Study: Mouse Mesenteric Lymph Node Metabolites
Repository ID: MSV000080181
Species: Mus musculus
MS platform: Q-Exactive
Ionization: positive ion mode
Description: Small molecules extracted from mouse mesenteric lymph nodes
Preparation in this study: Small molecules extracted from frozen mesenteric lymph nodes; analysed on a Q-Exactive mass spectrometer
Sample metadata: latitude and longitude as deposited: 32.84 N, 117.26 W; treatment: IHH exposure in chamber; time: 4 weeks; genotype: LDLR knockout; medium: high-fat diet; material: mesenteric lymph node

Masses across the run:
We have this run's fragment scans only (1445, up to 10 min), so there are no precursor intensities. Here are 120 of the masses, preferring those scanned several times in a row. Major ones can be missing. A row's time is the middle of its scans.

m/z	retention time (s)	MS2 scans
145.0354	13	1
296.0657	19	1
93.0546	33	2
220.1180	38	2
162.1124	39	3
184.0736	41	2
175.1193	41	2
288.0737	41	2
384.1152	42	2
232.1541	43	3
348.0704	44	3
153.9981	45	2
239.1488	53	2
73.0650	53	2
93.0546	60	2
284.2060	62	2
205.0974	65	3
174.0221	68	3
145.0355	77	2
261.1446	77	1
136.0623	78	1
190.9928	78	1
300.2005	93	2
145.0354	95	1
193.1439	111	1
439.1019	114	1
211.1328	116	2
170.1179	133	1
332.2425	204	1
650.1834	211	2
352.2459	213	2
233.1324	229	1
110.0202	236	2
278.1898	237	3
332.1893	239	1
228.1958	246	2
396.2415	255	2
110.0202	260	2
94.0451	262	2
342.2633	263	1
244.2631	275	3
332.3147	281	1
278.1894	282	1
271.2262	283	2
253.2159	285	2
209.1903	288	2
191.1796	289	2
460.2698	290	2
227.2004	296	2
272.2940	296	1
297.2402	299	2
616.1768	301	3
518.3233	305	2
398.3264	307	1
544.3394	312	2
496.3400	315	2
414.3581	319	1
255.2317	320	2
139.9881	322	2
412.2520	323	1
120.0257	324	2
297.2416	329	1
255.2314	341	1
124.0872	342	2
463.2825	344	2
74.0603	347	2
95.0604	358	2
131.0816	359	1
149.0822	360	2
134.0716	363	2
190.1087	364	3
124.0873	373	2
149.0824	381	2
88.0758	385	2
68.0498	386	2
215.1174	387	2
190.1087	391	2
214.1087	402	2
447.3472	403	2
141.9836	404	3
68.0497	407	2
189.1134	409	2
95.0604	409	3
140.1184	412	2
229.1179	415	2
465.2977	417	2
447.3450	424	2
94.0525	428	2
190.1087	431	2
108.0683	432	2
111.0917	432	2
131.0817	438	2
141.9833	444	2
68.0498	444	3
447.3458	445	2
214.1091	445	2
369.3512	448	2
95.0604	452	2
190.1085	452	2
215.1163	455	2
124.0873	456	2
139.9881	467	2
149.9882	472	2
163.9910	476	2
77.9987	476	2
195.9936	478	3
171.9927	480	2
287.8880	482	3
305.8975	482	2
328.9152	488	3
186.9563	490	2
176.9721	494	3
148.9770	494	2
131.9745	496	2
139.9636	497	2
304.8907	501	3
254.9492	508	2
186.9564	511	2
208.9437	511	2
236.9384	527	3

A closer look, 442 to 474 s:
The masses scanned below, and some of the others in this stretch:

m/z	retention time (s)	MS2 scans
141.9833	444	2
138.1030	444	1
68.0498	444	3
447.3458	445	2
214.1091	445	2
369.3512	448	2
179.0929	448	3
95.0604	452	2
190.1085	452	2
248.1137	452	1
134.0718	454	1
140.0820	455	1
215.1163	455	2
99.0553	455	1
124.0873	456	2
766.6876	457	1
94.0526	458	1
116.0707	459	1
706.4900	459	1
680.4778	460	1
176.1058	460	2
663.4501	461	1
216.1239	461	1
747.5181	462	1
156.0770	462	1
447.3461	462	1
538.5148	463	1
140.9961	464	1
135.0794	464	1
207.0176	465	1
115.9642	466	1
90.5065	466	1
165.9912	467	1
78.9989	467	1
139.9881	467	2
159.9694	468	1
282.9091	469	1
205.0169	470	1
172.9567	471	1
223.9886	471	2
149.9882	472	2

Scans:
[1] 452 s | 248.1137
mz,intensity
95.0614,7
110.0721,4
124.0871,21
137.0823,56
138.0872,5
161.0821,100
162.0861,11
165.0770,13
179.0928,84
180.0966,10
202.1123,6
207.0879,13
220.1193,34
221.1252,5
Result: Best ion formula, uncertain: C11H14N5O2+. Estimated probability 0.61.
Peak formulas, by exact mass:
  95.0614 C5H7N2+
  110.0721 C5H8N3+
  124.0871 C6H10N3+
  137.0823 C6H9N4+
  161.0821 C8H9N4+
  165.0770 C7H9N4O+
  179.0928 C8H11N4O+
  207.0879 C9H11N4O2+
  220.1193 C10H14N5O+

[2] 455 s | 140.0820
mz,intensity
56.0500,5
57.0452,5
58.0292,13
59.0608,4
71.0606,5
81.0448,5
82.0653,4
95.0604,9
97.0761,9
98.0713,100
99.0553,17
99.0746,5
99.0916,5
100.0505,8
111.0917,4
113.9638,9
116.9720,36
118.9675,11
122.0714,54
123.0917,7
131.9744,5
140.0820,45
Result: Ion C6H10N3O+, likely [M+H]+ of C6H9N3O; structure open. Estimated probability 0.85.
Peak formulas, by exact mass:
  56.0500 C3H6N+
  57.0452 C2H5N2+
  58.0292 C2H4NO+
  59.0608 C2H7N2+
  71.0606 C3H7N2+
  81.0448 C4H5N2+
  82.0653 C5H8N+
  95.0604 C5H7N2+
  97.0761 C5H9N2+
  98.0713 C4H8N3+
  99.0553 C4H7N2O+
  100.0505 C3H6N3O+
  122.0714 C6H8N3+
  140.0820 precursor

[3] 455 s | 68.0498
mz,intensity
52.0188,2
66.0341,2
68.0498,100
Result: Ion C4H6N+, likely [M+H]+ of C4H5N; structure open.

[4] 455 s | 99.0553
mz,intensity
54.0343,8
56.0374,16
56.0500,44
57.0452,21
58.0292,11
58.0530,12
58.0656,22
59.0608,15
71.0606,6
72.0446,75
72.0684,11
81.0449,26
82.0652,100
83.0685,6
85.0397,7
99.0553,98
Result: Ion C4H7N2O+, likely [M+H]+ of C4H6N2O; structure open. Estimated probability 0.90.
Peak formulas, by exact mass:
  54.0343 C3H4N+
  56.0500 C3H6N+
  57.0452 C2H5N2+
  58.0292 C2H4NO+
  71.0606 C3H7N2+
  72.0446 C3H6NO+
  81.0449 C4H5N2+
  85.0397 C3H5N2O+
  99.0553 precursor

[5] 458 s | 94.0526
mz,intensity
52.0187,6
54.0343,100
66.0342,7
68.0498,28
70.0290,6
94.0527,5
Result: Fragments with one fitting formula: 66.0342 C4H4N+, 54.0343 C3H4N+, 52.0187 C3H2N+.

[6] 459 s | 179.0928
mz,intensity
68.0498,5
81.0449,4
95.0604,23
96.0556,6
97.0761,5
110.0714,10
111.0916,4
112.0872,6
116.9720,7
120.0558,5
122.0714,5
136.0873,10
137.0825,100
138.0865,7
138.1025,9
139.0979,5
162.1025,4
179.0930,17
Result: Ion C8H11N4O+, likely [M+H]+ of C8H10N4O; structure open. Estimated probability 0.85.
Peak formulas, by exact mass:
  68.0498 C4H6N+
  81.0449 C4H5N2+
  95.0604 C5H7N2+
  96.0556 C4H6N3+
  97.0761 C5H9N2+
  110.0714 C5H8N3+
  111.0916 C6H11N2+
  112.0872 C5H10N3+
  120.0558 C6H6N3+
  122.0714 C6H8N3+
  136.0873 C7H10N3+
  137.0825 C6H9N4+
  179.0930 precursor

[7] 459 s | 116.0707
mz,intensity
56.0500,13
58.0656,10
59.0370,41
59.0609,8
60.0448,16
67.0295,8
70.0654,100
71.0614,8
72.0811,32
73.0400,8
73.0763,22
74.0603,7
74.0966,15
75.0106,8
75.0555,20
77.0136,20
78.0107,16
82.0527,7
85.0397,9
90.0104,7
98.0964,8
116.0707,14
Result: [M+H]+ of C5H9NO2, probably Proline, O=C(O)C1CCCN1. Estimated probability 0.71. Likely class: Carboxylic acids and derivatives.
Chance of each structure for C5H9NO2 [M+H]+:
  0.71 Proline, O=C(O)C1CCCN1
  0.05 2-(prop-1-enylamino)acetic acid, CC=CNCC(=O)O
  0.24 other
Peak formulas, by exact mass:
  56.0500 C3H6N+
  58.0656 C3H8N+
  60.0448 C2H6NO+
  70.0654 C4H8N+ pyrrolinium (proline/pyrrolidine immonium)
  72.0811 C4H10N+
  74.0603 C3H8NO+
  116.0707 precursor

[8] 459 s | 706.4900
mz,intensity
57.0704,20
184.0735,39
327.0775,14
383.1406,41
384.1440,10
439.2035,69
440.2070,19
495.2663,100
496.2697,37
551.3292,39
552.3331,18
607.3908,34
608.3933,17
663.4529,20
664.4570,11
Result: Fragments with one fitting formula: 57.0704 C4H9+. Formula candidates: C37H74NO7P2+, score 0.08.

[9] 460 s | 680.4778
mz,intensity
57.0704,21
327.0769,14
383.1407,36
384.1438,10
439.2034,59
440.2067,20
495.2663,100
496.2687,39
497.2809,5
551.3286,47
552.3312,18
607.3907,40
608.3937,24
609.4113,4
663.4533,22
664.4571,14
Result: [M+NH4]+ of C42H63O4P, probably Tris(2,4-di-tert-butylphenyl)phosphate, CC(C)(C)c1ccc(OP(=O)(Oc2ccc(C(C)(C)C)cc2C(C)(C)C)Oc2ccc(C(C)(C)C)cc2C(C)(C)C)c(C(C)(C)C)c1. Estimated probability 0.86. Likely class: Organic phosphoric acids and derivatives.
Chance of each structure for C42H63O4P [M+NH4]+:
  0.86 Tris(2,4-di-tert-butylphenyl)phosphate, CC(C)(C)c1ccc(OP(=O)(Oc2ccc(C(C)(C)C)cc2C(C)(C)C)Oc2ccc(C(C)(C)C)cc2C(C)(C)C)c(C(C)(C)C)c1
  0.14 other
Peak formulas, by exact mass:
  57.0704 C4H9+ (*C(C)(C)C)
  327.0769 C18H16O4P+
  383.1407 C22H24O4P+
  439.2034 C26H32O4P+
  495.2663 C30H40O4P+
  497.2809 C30H42O4P+
  551.3286 C34H48O4P+
  607.3907 C38H56O4P+
  663.4533 C42H64O4P+

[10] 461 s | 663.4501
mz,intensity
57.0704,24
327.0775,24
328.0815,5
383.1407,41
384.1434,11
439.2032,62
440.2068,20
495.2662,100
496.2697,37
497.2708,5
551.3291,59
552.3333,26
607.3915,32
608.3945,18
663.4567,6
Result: Appears at about the same time as scan 9, and the two masses fit one molecule, C42H63O4P, as [M+NH4]+ there and [M+H]+ here. C42H63O4P, seen as [M+H]+. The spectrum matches Tris(2,4-di-tert-butylphenyl)phosphate, CC(C)(C)c1ccc(OP(=O)(Oc2ccc(C(C)(C)C)cc2C(C)(C)C)Oc2ccc(C(C)(C)C)cc2C(C)(C)C)c(C(C)(C)C)c1 (MSI level 2). Stereochemistry is not determined. Compound class: Organic acids and derivatives / Organic phosphoric acids and derivatives.
Peak formulas, by exact mass:
  327.0775 C18H16O4P+
  383.1407 C22H24O4P+
  439.2032 C26H32O4P+
  495.2662 C30H40O4P+
  551.3291 C34H48O4P+
  607.3915 C38H56O4P+
  663.4567 precursor

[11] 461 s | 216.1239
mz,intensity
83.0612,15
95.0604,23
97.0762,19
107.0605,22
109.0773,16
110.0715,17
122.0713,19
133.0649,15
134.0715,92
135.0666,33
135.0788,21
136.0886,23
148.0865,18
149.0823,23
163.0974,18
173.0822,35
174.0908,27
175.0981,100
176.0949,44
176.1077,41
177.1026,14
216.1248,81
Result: Best ion formula, uncertain: C11H14N5+. This spectrum alone may not be enough to confirm it. Estimated probability 0.69.
Peak formulas, by exact mass:
  83.0612 C4H7N2+
  95.0604 C5H7N2+
  97.0762 C5H9N2+
  107.0605 C6H7N2+
  110.0715 C5H8N3+
  122.0713 C6H8N3+
  134.0715 C7H8N3+
  135.0666 C6H7N4+
  135.0788 C7H9N3+•
  148.0865 C8H10N3+
  149.0823 C7H9N4+
  163.0974 C8H11N4+
  173.0822 C9H9N4+
  174.0908 C9H10N4+•
  175.0981 C9H11N4+
  216.1248 precursor

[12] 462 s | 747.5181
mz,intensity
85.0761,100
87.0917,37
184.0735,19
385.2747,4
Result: Best ion formula, uncertain: C40H76O10P+. This spectrum alone may not be enough to confirm it. Some main peaks are unassigned, so the spectrum may be mixed.

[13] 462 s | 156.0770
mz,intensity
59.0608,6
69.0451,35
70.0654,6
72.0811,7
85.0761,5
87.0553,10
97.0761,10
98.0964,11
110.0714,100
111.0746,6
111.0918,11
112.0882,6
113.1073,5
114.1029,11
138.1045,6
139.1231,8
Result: [M+H]+ of C6H9N3O2; best candidate, uncertain: histidine, NC(Cc1c[nH]cn1)C(=O)O. Estimated probability 0.63.
Chance of each structure for C6H9N3O2 [M+H]+:
  0.63 histidine, NC(Cc1c[nH]cn1)C(=O)O
  0.37 other
Peak formulas, by exact mass:
  59.0608 C2H7N2+
  69.0451 C3H5N2+
  70.0654 C4H8N+
  72.0811 C4H10N+
  85.0761 C4H9N2+
  87.0553 C3H7N2O+
  97.0761 C5H9N2+
  110.0714 C5H8N3+

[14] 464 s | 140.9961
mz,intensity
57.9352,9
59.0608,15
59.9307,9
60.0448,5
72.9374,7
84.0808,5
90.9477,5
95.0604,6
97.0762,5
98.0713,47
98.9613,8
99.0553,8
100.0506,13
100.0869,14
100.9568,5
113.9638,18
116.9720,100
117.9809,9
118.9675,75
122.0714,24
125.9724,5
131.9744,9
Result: Unassigned.

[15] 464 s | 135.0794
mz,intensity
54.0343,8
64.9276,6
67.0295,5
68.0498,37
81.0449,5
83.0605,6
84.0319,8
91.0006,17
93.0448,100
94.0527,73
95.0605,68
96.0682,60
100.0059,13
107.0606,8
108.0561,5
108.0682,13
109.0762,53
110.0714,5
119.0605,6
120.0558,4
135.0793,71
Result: Neutral losses: HCN to 108.0682. Fragments with one fitting formula: 119.0605 C7H7N2+, 107.0606 C6H7N2+, 95.0605 C5H7N2+, 93.0448 C5H5N2+, 81.0449 C4H5N2+, 68.0498 C4H6N+.

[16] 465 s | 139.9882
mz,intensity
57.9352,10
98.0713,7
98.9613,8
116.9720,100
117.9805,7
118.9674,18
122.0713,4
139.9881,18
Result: Likely inorganic or metal-containing ion. Estimated probability 0.80.

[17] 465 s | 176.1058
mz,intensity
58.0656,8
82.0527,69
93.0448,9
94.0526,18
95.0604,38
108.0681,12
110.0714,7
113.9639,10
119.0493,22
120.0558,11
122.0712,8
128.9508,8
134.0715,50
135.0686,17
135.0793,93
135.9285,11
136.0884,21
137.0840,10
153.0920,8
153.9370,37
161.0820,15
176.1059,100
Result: Best ion formula, uncertain: C11H14NO+. This spectrum alone may not be enough to confirm it.

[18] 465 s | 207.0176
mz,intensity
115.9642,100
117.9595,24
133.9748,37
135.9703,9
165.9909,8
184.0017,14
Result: Likely inorganic or metal-containing ion. Estimated probability 0.80.

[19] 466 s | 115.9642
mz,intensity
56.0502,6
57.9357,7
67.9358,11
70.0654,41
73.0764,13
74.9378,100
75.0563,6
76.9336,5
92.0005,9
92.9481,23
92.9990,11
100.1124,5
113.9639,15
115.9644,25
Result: Probably not a sample metabolite as such: nickel adduct ion, NiC2H4NO+. Estimated probability 0.77.

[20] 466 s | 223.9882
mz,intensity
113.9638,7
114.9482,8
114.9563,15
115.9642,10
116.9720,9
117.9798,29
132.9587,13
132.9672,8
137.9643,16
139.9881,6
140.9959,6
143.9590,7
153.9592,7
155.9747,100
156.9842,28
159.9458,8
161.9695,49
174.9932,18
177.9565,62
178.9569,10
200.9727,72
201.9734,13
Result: Likely inorganic or metal-containing ion. Estimated probability 0.80.

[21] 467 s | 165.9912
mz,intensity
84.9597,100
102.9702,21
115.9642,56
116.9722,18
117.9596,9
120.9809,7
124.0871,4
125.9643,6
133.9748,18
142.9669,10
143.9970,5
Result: Likely inorganic or metal-containing ion. Estimated probability 0.80.

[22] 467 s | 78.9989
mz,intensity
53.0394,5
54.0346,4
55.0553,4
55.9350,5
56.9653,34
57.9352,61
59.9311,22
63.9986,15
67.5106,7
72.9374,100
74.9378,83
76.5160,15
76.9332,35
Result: Likely inorganic or metal-containing ion. Estimated probability 0.80.

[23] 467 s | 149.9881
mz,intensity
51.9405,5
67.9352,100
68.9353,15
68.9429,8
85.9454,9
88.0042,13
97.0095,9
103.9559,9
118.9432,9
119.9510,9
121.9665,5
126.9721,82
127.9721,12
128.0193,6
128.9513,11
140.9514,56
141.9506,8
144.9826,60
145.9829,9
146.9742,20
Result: Likely inorganic or metal-containing ion. Estimated probability 0.80.

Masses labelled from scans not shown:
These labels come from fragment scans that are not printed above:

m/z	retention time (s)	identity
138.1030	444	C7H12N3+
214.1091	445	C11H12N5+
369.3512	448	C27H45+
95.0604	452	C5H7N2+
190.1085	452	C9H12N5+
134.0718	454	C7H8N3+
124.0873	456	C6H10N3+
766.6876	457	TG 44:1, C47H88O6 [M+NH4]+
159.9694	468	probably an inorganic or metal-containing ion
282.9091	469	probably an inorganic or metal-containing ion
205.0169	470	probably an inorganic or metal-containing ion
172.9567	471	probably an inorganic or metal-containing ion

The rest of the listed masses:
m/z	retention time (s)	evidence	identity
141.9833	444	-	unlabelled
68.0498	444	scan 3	probably C4H5N [M+H]+
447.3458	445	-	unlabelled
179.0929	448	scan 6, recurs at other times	probably C8H10N4O [M+H]+ (perhaps background, or a peak's tail)
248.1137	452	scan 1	tentatively C11H14N5O2+
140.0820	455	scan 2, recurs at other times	probably C6H9N3O [M+H]+ (perhaps background, or a peak's tail)
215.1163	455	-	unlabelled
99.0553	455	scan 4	probably C4H6N2O [M+H]+
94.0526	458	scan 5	unlabelled
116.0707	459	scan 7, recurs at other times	likely Proline, C5H9NO2 [M+H]+ (perhaps background, or a peak's tail)
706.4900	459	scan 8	unlabelled
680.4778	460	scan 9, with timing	probably [M+NH4]+ of the molecule that gives 663.4501 (putatively Tris(2,4-di-tert-butylphenyl)phosphate), usually a lab contaminant
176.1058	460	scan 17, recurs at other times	tentatively C11H14NO+ (perhaps background, or a peak's tail)
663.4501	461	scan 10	putatively Tris(2,4-di-tert-butylphenyl)phosphate, C42H63O4P [M+H]+, usually a lab contaminant
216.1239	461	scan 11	tentatively C11H14N5+
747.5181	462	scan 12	tentatively C40H76O10P+ (the spectrum may be mixed)
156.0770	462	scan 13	tentatively histidine, C6H9N3O2 [M+H]+
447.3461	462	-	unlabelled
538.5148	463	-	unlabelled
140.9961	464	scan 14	unlabelled
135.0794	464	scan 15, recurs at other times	unlabelled (perhaps background, or a peak's tail)
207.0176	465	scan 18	probably an inorganic or metal-containing ion
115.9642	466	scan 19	probably a nickel adduct ion
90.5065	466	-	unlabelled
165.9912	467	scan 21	probably an inorganic or metal-containing ion
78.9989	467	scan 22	probably an inorganic or metal-containing ion
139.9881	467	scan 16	probably an inorganic or metal-containing ion
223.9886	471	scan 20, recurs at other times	probably an inorganic or metal-containing ion (perhaps background, or a peak's tail)
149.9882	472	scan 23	probably an inorganic or metal-containing ion

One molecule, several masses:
- At 461 s, 2 masses probably come from one molecule, putatively Tris(2,4-di-tert-butylphenyl)phosphate (C42H63O4P), usually a lab contaminant: 663.4501 [M+H]+ and 680.4778 [M+NH4]+.